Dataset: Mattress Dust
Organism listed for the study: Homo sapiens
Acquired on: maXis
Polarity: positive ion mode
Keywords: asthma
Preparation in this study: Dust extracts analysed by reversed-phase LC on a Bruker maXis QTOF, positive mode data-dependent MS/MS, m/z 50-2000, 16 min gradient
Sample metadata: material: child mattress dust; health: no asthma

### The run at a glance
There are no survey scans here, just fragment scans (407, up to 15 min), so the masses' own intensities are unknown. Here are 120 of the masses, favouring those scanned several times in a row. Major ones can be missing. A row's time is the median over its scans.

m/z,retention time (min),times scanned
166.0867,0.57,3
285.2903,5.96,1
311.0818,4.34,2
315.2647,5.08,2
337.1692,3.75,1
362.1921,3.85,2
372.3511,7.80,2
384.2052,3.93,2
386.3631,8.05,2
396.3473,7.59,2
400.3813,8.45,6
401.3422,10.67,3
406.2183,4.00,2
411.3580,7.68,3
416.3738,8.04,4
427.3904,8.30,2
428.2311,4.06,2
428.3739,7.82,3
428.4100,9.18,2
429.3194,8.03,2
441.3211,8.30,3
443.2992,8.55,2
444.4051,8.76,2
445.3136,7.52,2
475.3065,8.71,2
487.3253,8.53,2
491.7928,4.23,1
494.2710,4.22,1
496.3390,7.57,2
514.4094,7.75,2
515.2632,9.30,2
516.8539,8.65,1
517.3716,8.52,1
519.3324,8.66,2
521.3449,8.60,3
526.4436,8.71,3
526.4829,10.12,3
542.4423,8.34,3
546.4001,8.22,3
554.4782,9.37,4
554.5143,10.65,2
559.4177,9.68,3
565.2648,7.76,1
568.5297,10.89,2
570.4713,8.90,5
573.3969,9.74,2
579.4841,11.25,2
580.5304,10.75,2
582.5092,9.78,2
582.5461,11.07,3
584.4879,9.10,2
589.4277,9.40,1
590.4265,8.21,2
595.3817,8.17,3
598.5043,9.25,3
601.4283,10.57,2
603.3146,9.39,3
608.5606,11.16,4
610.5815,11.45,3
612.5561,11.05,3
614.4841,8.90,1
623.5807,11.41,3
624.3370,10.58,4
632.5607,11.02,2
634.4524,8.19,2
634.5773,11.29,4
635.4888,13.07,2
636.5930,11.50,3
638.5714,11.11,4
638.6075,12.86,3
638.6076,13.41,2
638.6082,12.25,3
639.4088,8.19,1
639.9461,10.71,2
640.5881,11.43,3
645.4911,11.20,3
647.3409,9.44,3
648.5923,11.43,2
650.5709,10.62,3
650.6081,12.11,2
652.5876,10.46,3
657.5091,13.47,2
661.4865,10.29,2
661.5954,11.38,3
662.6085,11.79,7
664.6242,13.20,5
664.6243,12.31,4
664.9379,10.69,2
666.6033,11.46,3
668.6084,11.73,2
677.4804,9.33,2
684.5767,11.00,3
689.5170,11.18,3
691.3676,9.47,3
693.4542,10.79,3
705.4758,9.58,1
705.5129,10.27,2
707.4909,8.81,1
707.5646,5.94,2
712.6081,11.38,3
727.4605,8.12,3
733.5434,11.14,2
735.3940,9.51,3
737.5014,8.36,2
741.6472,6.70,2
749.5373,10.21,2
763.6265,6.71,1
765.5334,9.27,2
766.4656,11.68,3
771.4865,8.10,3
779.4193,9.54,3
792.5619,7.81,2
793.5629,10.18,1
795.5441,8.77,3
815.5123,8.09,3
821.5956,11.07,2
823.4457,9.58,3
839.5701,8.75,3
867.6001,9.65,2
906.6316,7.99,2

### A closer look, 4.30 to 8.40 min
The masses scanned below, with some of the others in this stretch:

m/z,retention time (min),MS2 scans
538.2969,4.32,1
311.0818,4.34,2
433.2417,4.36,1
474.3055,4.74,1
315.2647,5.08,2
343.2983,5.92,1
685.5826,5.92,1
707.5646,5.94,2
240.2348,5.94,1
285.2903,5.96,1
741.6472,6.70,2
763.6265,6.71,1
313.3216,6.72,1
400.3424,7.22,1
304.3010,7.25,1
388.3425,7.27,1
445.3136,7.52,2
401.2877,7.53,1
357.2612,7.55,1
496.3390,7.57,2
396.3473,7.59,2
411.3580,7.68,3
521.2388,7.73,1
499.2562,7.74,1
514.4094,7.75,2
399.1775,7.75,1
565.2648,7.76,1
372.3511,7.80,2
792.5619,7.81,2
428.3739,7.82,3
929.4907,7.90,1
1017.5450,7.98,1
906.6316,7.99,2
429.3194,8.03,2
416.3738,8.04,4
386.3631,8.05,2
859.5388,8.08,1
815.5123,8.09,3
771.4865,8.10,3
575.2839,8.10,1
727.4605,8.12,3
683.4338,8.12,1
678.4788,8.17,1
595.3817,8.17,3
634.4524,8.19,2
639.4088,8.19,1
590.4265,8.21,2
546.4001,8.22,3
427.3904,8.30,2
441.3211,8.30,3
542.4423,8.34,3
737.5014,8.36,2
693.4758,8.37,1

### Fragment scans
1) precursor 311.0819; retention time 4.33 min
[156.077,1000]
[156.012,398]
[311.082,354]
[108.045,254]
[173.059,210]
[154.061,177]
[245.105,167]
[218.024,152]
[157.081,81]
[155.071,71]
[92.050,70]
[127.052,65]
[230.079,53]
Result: [M+H]+ of C12H14N4O4S, probably Sulfadimethoxine, COc1cc(NS(=O)(=O)c2ccc(N)cc2)nc(OC)n1. Likely class: Benzene and substituted derivatives.
Peak formulas, by exact mass: 311.082 C12H15N4O4S+ (precursor) | 245.105 C12H13N4O2+ (H2O2S lost) | 156.077 C6H10N3O2+ | 156.012 C6H6NO2S+ | 155.071 C8H11O3+ | 154.061 C6H8N3O2+ | 108.045 C6H6NO+ | 92.050 C6H6N+
Possible structures for C12H14N4O4S [M+H]+ (probability): 79% Sulfadimethoxine, COc1cc(NS(=O)(=O)c2ccc(N)cc2)nc(OC)n1 | 9% sulphamoprine, COc1cc(OC)nc(NS(=O)(=O)c2ccc(N)cc2)n1 | 5% Sulfadoxine, COc1ncnc(NS(=O)(=O)c2ccc(N)cc2)c1OC | 7% none of these

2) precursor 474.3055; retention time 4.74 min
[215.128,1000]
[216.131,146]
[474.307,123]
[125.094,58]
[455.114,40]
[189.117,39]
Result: Tentative composition C24H44NO8+.
Peak formulas, by exact mass: 474.307 C24H44NO8+ (precursor) | 215.128 C11H19O4+ | 125.094 C8H13O+

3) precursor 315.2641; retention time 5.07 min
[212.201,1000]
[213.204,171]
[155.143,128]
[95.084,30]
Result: [M+H]+ of C17H34N2O3; best candidate, uncertain: 2-[3-(decanoylamino)propyl-dimethylazaniumyl]acetate, CCCCCCCCCC(=O)NCCC[N+](C)(C)CC(=O)[O-].
Peak formulas, by exact mass: 212.201 C13H26NO+ | 155.143 C10H19O+
Possible structures for C17H34N2O3 [M+H]+ (probability): 54% 2-[3-(decanoylamino)propyl-dimethylazaniumyl]acetate, CCCCCCCCCC(=O)NCCC[N+](C)(C)CC(=O)[O-] | 46% none of these

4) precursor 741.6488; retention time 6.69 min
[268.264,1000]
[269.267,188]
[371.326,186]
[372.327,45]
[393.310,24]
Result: Tentative composition C42H85N4O6+.
Peak formulas, by exact mass: 372.327 C25H42NO+ | 268.264 C17H34NO+

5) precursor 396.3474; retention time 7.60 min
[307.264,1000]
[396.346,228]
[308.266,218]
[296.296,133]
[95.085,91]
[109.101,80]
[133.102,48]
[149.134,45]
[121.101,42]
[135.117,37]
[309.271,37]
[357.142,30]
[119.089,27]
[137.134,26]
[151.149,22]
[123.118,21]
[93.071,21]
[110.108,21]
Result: Tentative composition C24H46NO3+.
Peak formulas, by exact mass: 396.346 C24H46NO3+ (precursor) | 307.264 C20H35O2+ (C4H11NO lost) | 296.296 C19H38NO+ | 149.134 C11H17+ | 133.102 C10H13+ | 121.101 C9H13+ | 109.101 C8H13+ | 95.085 C7H11+
Possible structures for C24H46NO3 [M]+ (probability): 16% CCCCCC=CCC=CCCCCCCCC(=O)OCC[N+](C)(C)CCO (in silico) | 84% none of these

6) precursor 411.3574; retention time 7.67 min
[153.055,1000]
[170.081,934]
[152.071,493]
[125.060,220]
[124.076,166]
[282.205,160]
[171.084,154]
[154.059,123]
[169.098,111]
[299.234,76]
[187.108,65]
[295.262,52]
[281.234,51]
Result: Tentative composition C24H47N2O3+. Another ion of the same compound would help confirm this.
Peak formulas, by exact mass: 299.234 C16H31N2O3+ | 295.262 C19H35O2+ | 282.205 C16H28NO3+ | 187.108 C8H15N2O3+ | 170.081 C8H12NO3+ | 169.098 C8H13N2O2+ | 153.055 C8H9O3+ | 152.071 C8H10NO2+ | 125.060 C7H9O2+ | 124.076 C7H10NO+

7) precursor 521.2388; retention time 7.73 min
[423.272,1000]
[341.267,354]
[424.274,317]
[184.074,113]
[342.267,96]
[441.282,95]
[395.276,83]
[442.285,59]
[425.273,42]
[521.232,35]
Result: Tentatively CCCCCCCCCCCCOCCOCCOCCOC(=O)CC(C(=O)O)S(=O)(=O)O or a related isomer (C22H42O10S, [M+Na]+). Likely class: Fatty Acyls. Another ion of the same compound would help confirm this.
Peak formulas, by exact mass: 441.282 C22H42NaO7+ (SO3 lost) | 425.273 C20H41O9+ (C2HNaOS lost) | 423.272 C22H40NaO6+ (H2O4S lost) | 395.276 C21H40NaO5+

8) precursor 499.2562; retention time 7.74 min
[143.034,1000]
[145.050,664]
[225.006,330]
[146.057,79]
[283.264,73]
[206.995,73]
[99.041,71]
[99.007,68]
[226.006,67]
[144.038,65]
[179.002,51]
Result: Elutes with scan 7, and the two masses fit one molecule, C22H42O10S, as [M+Na]+ there and [M+H]+ here. Tentatively CCCCCCCCCCCCOCCOCCOCCOC(=O)CC(C(=O)O)S(=O)(=O)O or a related isomer (C22H42O10S, [M+H]+). Likely class: Fatty Acyls.
Peak formulas, by exact mass: 283.264 C18H35O2+ | 225.006 C6H9O7S+ | 206.995 C6H7O6S+ | 179.002 C5H7O5S+ | 145.050 C6H9O4+ | 143.034 C6H7O4+ | 99.007 C4H3O3+

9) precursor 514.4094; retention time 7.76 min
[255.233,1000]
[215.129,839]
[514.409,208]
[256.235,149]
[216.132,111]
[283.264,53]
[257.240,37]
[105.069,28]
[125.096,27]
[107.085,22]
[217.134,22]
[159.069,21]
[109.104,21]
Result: Tentative composition C29H56NO6+.
Peak formulas, by exact mass: 514.409 C29H56NO6+ (precursor) | 283.264 C18H35O2+ | 255.233 C16H31O2+ | 215.129 C11H19O4+

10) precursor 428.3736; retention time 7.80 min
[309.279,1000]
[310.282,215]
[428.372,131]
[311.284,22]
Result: Tentatively CCCCCCCCC=CCCCCCCCC(=O)OCC[N+](C)(CCO)CCO or a related isomer (C25H50NO4, [M]+).
Peak formulas, by exact mass: 428.372 C25H50NO4+ (precursor) | 309.279 C20H37O2+

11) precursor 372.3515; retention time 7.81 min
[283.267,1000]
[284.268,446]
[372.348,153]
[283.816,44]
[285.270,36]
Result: Ion formula C22H46NO3+; adduct and structure open. Some main peaks are unassigned, so the spectrum may be mixed.

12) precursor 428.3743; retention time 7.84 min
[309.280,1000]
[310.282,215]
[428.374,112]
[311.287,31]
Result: Tentatively CCCCCCCCC=CCCCCCCCC(=O)OCC[N+](C)(CCO)CCO or a related isomer (C25H50NO4, [M]+).
Peak formulas, by exact mass: 428.374 C25H50NO4+ (precursor) | 309.280 C20H37O2+

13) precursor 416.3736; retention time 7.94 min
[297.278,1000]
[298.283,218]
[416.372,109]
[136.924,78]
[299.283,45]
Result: Ion formula C24H50NO4+; adduct and structure open. A better scan would help confirm this.
Peak formulas, by exact mass: 416.372 C24H50NO4+ (precursor) | 297.278 C19H37O2+

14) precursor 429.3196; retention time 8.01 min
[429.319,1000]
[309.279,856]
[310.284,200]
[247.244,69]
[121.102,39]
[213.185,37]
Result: Candidate ion formulas, none certain: C24H45O6+ 0.55. Top candidate: [M+H]+ of C24H44O6. Under C24H45O6+: assigned ions: 309.279 C20H37O2+, 247.244 C18H31+, 213.185 C13H25O2+, 121.102 C9H13+. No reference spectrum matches.

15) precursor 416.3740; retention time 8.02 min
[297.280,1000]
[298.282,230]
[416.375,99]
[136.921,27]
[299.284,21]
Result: Tentative composition C24H50NO4+.
Peak formulas, by exact mass: 416.375 C24H50NO4+ (precursor) | 297.280 C19H37O2+
Possible structures for C24H50NO4 [M]+ (probability): 11% CCCCCCCCCCCCCCCCC(=O)OCC[N+](C)(CCO)CCO (in silico) | 89% none of these

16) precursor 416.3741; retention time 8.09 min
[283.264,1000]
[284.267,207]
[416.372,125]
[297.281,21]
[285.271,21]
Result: Tentative composition C24H50NO4+.
Peak formulas, by exact mass: 416.372 C24H50NO4+ (precursor) | 283.264 C18H35O2+

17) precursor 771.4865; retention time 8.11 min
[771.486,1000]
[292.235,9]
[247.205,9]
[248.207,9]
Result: Tentatively CCCCCCCCCc1ccc(OCCOCCOCCOCCOCCOCCOCCOCCOCCOCCOCCOCCO)cc1 or a related isomer (C39H72O13, [M+Na]+). Likely class: Phenol ethers. Another ion of the same compound would help confirm this.

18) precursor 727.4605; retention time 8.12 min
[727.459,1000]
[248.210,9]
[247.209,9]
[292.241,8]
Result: Tentatively CCCCCCCCCc1ccc(OCCOCCOCCOCCOCCOCCOCCOCCOCCOCCOCCO)cc1 or a related isomer (C37H68O12, [M+Na]+). Another ion of the same compound would help confirm this.

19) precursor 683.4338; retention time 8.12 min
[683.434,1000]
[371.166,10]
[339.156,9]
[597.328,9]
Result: [M+H]+ of C37H62O11; best candidate, uncertain: Dereplicator Identification - 26-deoxylaidlomycin, CCC(=O)OC(C(C)C(=O)O)C(C)C1OC2(CCC(C)(C3CCC(C)(C4OC(C5OC(C)(O)C(C)CC5C)CC4C)O3)O2)CC(O)C1C. A better scan would help confirm this.
Peak formulas, by exact mass: 683.434 C37H63O11+ (precursor) | 597.328 C31H49O11+ (C6H14 lost) | 339.156 C21H23O4+
Possible structures for C37H62O11 [M+H]+ (probability): 60% Dereplicator Identification - 26-deoxylaidlomycin, CCC(=O)OC(C(C)C(=O)O)C(C)C1OC2(CCC(C)(C3CCC(C)(C4OC(C5OC(C)(O)C(C)CC5C)CC4C)O3)O2)CC(O)C1C | 3% CCC(=O)OC(C(C)C(=O)O)C(C)C1OC2(CCC1C)CCC(C)(C1CCC(C)(C3OC(C4OC(O)(CO)C(C)CC4C)CC3C)O1)O2 (in silico) | 37% none of these

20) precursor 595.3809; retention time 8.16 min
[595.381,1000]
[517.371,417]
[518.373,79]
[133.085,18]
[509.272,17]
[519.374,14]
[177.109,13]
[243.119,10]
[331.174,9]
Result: Tentative composition C33H55O9+. A better scan would help confirm this.

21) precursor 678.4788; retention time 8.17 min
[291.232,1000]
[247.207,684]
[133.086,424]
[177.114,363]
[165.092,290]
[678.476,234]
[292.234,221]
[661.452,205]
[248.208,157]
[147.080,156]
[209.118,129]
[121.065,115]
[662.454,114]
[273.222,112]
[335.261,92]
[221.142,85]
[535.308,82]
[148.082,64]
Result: Tentatively CCCCCCCCCc1ccc(OCCOCCOCCOCCOCCOCCOCCOCCOCCOCCO)cc1 or a related isomer (C35H64O11, [M+NH4]+).
Peak formulas, by exact mass: 678.476 C35H68NO11+ (precursor) | 662.454 C34H64NO11+ (CH4 lost) | 661.452 C35H65O11+ (NH3 lost) | 535.308 C26H47O11+ | 291.232 C19H31O2+ | 273.222 C19H29O+ | 247.207 C17H27O+ | 209.118 C12H17O3+ | 177.114 C8H17O4+ | 165.092 C10H13O2+ | 147.080 C10H11O+ | 133.086 C6H13O3+ | 121.065 C8H9O+
Possible structures for C35H64O11 [M+NH4]+ (probability): 27% CCCCCCCCCc1ccc(OCCOCCOCCOCCOCCOCCOCCOCCOCCOCCO)cc1 | 16% CCCCCCC(C)(C)c1ccc(OCCOCCOCCOCCOCCOCCOCCOCCOCCOCCO)cc1 | 4% CC(C)CC(C)CC(C)c1ccc(OCCOCCOCCOCCOCCOCCOCCOCCOCCOCCO)cc1 | 53% none of these

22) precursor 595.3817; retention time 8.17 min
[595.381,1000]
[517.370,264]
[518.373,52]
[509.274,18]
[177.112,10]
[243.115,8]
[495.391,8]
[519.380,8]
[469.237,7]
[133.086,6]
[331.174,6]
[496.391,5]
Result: Tentative composition C33H55O9+. A better scan would help confirm this.

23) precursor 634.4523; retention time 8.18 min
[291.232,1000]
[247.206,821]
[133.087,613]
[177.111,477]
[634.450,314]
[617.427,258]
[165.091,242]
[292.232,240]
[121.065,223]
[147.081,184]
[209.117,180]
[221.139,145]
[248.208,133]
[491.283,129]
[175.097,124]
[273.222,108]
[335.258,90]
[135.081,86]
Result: [M+NH4]+ of C33H60O10; best candidate, uncertain: Nonoxynol-9, CCCCCCCCCc1ccc(OCCOCCOCCOCCOCCOCCOCCOCCOCCO)cc1. Likely class: Phenol ethers.
Peak formulas, by exact mass: 634.450 C33H64NO10+ (precursor) | 617.427 C33H61O10+ (NH3 lost) | 491.283 C24H43O10+ | 335.258 C21H35O3+ | 291.232 C19H31O2+ | 273.222 C19H29O+ | 247.206 C17H27O+ | 221.139 C10H21O5+ | 209.117 C12H17O3+ | 177.111 C8H17O4+ | 175.097 C8H15O4+ | 165.091 C10H13O2+ | 147.081 C10H11O+ | 135.081 C9H11O+ | 133.087 C6H13O3+ | 121.065 C8H9O+
Possible structures for C33H60O10 [M+NH4]+ (probability): 53% Nonoxynol-9, CCCCCCCCCc1ccc(OCCOCCOCCOCCOCCOCCOCCOCCOCCO)cc1 | 7% CCC(C)CCC(CC)c1ccc(OCCOCCOCCOCCOCCOCCOCCOCCOCCO)cc1 | 6% CCC(C)CC(C)(CC)c1ccc(OCCOCCOCCOCCOCCOCCOCCOCCOCCO)cc1 | 5% CCCCCCC(C)(C)c1ccc(OCCOCCOCCOCCOCCOCCOCCOCCOCCO)cc1 | 29% none of these

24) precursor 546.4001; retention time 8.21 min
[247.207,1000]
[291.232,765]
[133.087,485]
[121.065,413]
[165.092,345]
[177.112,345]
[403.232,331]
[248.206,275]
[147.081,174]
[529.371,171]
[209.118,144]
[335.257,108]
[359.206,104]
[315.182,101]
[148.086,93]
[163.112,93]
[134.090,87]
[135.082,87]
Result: Tentatively CCCCCCCCCc1ccc(OCCOCCOCCOCCOCCOCCOCCO)cc1 or a related isomer (C29H52O8, [M+NH4]+).
Peak formulas, by exact mass: 529.371 C29H53O8+ (NH3 lost) | 403.232 C20H35O8+ | 359.206 C18H31O7+ | 315.182 C16H27O6+ | 291.232 C19H31O2+ | 247.207 C17H27O+ | 209.118 C12H17O3+ | 165.092 C10H13O2+ | 163.112 C11H15O+ | 147.081 C10H11O+ | 135.082 C9H11O+ | 121.065 C8H9O+
Possible structures for C29H52O8 [M+NH4]+ (probability): 21% CCCCCCCCCc1ccc(OCCOCCOCCOCCOCCOCCOCCO)cc1 | 17% CCCCCCC(C)(C)c1ccc(OCCOCCOCCOCCOCCOCCOCCO)cc1 | 62% none of these

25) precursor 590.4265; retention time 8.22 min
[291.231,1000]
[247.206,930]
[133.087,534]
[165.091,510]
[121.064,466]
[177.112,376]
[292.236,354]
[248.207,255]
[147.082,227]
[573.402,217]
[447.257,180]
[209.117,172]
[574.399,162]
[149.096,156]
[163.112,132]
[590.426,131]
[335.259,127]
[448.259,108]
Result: Tentatively CCCCCCCCCc1ccc(OCCOCCOCCOCCOCCOCCOCCOCCO)cc1 or a related isomer (C31H56O9, [M+NH4]+). Likely class: Benzene and substituted derivatives.
Peak formulas, by exact mass: 590.426 C31H60NO9+ (precursor) | 574.399 C30H56NO9+ (CH4 lost) | 573.402 C31H57O9+ (NH3 lost) | 447.257 C22H39O9+ | 291.231 C19H31O2+ | 247.206 C17H27O+ | 209.117 C12H17O3+ | 165.091 C10H13O2+ | 163.112 C11H15O+ | 149.096 C10H13O+ | 147.082 C10H11O+ | 121.064 C8H9O+
Possible structures for C31H56O9 [M+NH4]+ (probability): 19% CCCCCCC(C)(C)c1ccc(OCCOCCOCCOCCOCCOCCOCCOCCO)cc1 | 19% CCCCCCCCCc1ccc(OCCOCCOCCOCCOCCOCCOCCOCCO)cc1 | 62% none of these

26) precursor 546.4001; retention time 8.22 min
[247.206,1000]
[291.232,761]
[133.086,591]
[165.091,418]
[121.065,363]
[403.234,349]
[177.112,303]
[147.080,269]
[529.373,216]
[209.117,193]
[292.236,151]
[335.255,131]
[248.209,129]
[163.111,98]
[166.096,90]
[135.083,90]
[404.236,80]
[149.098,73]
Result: Tentatively CCCCCCCCCc1ccc(OCCOCCOCCOCCOCCOCCOCCO)cc1 or a related isomer (C29H52O8, [M+NH4]+).
Peak formulas, by exact mass: 529.373 C29H53O8+ (NH3 lost) | 403.234 C20H35O8+ | 291.232 C19H31O2+ | 247.206 C17H27O+ | 209.117 C12H17O3+ | 165.091 C10H13O2+ | 163.111 C11H15O+ | 147.080 C10H11O+ | 121.065 C8H9O+
Possible structures for C29H52O8 [M+NH4]+ (probability): 21% CCCCCCCCCc1ccc(OCCOCCOCCOCCOCCOCCOCCO)cc1 | 17% CCCCCCC(C)(C)c1ccc(OCCOCCOCCOCCOCCOCCOCCO)cc1 | 62% none of these

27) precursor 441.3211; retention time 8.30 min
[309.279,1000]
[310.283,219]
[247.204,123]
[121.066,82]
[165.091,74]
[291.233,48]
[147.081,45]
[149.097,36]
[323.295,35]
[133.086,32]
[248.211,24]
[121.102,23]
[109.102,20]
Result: Tentative composition C25H45O6+. A better scan would help confirm this.
Peak formulas, by exact mass: 309.279 C20H37O2+ | 291.233 C19H31O2+ | 247.204 C17H27O+ | 165.091 C10H13O2+ | 147.081 C10H11O+ | 121.066 C8H9O+
Possible structures for C25H44O6 [M+H]+ (probability): 34% CCCCCCCCCc1ccc(OCCOCCOCCOCCOCCO)cc1 | 66% none of these

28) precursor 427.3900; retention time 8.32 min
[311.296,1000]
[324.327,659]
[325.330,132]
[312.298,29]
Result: Tentatively carboxymethyl-dimethyl-[3-(octadecanoylamino)propyl]azanium, CCCCCCCCCCCCCCCCCC(=O)NCCC[N+](C)(C)CC(=O)[O-] or a related isomer (C25H50N2O3, [M+H]+).
Peak formulas, by exact mass: 324.327 C21H42NO+ | 311.296 C20H39O2+

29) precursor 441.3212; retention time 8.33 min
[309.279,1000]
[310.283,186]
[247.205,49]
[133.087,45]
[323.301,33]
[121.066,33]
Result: Tentative composition C25H45O6+. A better scan would help confirm this.
Peak formulas, by exact mass: 309.279 C20H37O2+ | 247.205 C17H27O+
Possible structures for C25H44O6 [M+H]+ (probability): 34% CCCCCCCCCc1ccc(OCCOCCOCCOCCOCCO)cc1 | 66% none of these

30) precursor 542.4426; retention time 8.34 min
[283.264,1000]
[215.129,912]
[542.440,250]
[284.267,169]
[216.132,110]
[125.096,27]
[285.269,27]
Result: Tentative composition C31H60NO6+.
Peak formulas, by exact mass: 542.440 C31H60NO6+ (precursor) | 283.264 C18H35O2+ | 215.129 C11H19O4+
Possible structures for C31H60NO6 [M]+ (probability): 15% CCCCCCCCCCCCCCCC(=O)OCC[N+](C)(C)CCOC(=O)CCCCCCCC(=O)O (in silico) | 85% none of these

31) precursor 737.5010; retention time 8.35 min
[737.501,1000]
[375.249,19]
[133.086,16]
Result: C36H74NaO13+; most likely C36H74O13 as [M+Na]+. No structure assigned. Likely class: Organooxygen compounds. Another ion of the same compound would help confirm this.
Peak formulas, by exact mass: 737.501 C36H74NaO13+ (precursor) | 133.086 C6H13O3+

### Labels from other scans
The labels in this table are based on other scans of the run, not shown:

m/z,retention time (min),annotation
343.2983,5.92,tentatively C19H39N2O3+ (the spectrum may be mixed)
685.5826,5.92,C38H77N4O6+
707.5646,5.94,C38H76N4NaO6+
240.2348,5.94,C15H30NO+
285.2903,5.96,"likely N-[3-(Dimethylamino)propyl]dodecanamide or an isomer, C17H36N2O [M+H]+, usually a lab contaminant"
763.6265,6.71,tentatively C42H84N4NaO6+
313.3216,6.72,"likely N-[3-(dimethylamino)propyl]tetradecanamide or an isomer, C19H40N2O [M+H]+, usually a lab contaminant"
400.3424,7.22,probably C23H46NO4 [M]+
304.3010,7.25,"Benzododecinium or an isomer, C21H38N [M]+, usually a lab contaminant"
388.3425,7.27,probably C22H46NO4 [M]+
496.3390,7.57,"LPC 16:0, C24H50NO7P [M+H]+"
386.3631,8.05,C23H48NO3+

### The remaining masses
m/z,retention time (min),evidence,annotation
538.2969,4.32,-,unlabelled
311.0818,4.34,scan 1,"likely Sulfadimethoxine, C12H14N4O4S [M+H]+, often an added standard"
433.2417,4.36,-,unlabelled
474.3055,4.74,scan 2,tentatively C24H44NO8+
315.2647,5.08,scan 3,"tentatively 2-[3-(decanoylamino)propyl-dimethylazaniumyl]acetate, C17H34N2O3 [M+H]+, usually a lab contaminant"
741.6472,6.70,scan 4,tentatively C42H85N4O6+
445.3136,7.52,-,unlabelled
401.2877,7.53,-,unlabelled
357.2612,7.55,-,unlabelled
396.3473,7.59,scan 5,tentatively C24H46NO3+
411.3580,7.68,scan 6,tentatively C24H47N2O3+
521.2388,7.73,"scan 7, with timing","probably [M+Na]+ of the molecule that gives 499.2562 (C22H42O10S), usually a lab contaminant"
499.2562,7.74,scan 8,"tentatively CCCCCCCCCCCCOCCOCCOCCOC(=O)CC(C(=O)O)S(=O)(=O)O or an isomer, C22H42O10S [M+H]+, usually a lab contaminant"
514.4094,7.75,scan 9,tentatively C29H56NO6+
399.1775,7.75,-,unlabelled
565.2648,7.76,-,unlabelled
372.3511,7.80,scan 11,probably C22H46NO3+ (the spectrum may be mixed)
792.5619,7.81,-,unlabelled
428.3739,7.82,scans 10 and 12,"tentatively CCCCCCCCC=CCCCCCCCC(=O)OCC[N+](C)(CCO)CCO or an isomer, C25H50NO4 [M]+, usually a lab contaminant"
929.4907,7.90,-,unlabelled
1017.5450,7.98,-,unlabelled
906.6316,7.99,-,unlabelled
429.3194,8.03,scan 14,unlabelled
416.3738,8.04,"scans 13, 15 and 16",probably C24H50NO4+
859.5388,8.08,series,"probably a PEG-type polymer or detergent, one of a series with steps of C2H4O"
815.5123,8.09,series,"probably a PEG-type polymer or detergent, one of a series with steps of C2H4O"
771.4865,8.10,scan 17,"tentatively CCCCCCCCCc1ccc(OCCOCCOCCOCCOCCOCCOCCOCCOCCOCCOCCOCCO)cc1 or an isomer, C39H72O13 [M+Na]+, usually a lab contaminant"
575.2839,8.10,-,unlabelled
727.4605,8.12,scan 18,"tentatively CCCCCCCCCc1ccc(OCCOCCOCCOCCOCCOCCOCCOCCOCCOCCOCCO)cc1 or an isomer, C37H68O12 [M+Na]+, usually a lab contaminant"
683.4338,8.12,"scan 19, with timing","tentatively Dereplicator Identification - 26-deoxylaidlomycin, C37H62O11 [M+H]+, though it may just be [M+Na]+ of the molecule that gives 678.4788 (C35H64O11), usually a lab contaminant"
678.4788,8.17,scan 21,"tentatively CCCCCCCCCc1ccc(OCCOCCOCCOCCOCCOCCOCCOCCOCCOCCO)cc1 or an isomer, C35H64O11 [M+NH4]+, usually a lab contaminant"
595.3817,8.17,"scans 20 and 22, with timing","tentatively C33H55O9+, though it may just be [M+Na]+ of the molecule that gives 590.4265 (tentatively CCCCCCCCCc1ccc(OCCOCCOCCOCCOCCOCCOCCOCCO)cc1 or an isomer), usually a lab contaminant"
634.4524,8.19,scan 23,"tentatively Nonoxynol-9, C33H60O10 [M+NH4]+, usually a lab contaminant"
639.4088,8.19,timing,"probably [M+Na]+ of the molecule that gives 634.4524 (tentatively Nonoxynol-9), usually a lab contaminant"
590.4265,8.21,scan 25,"tentatively CCCCCCCCCc1ccc(OCCOCCOCCOCCOCCOCCOCCOCCO)cc1 or an isomer, C31H56O9 [M+NH4]+, usually a lab contaminant"
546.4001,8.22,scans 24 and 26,"tentatively CCCCCCCCCc1ccc(OCCOCCOCCOCCOCCOCCOCCO)cc1 or an isomer, C29H52O8 [M+NH4]+, usually a lab contaminant"
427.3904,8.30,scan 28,"tentatively carboxymethyl-dimethyl-[3-(octadecanoylamino)propyl]azanium or an isomer, C25H50N2O3 [M+H]+, usually a lab contaminant"
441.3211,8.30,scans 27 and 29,tentatively C25H45O6+
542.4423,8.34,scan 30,tentatively C31H60NO6+
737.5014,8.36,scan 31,probably C36H74O13 [M+Na]+
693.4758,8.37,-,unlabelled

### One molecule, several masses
- At 7.74 min, 2 masses probably come from one molecule, tentatively CCCCCCCCCCCCOCCOCCOCCOC(=O)CC(C(=O)O)S(=O)(=O)O or an isomer (C22H42O10S), usually a lab contaminant: 499.2562 [M+H]+ and 521.2388 [M+Na]+.
- At 8.19 min, 2 masses probably come from one molecule, tentatively Nonoxynol-9 (C33H60O10), usually a lab contaminant: 634.4524 [M+NH4]+ and 639.4088 [M+Na]+.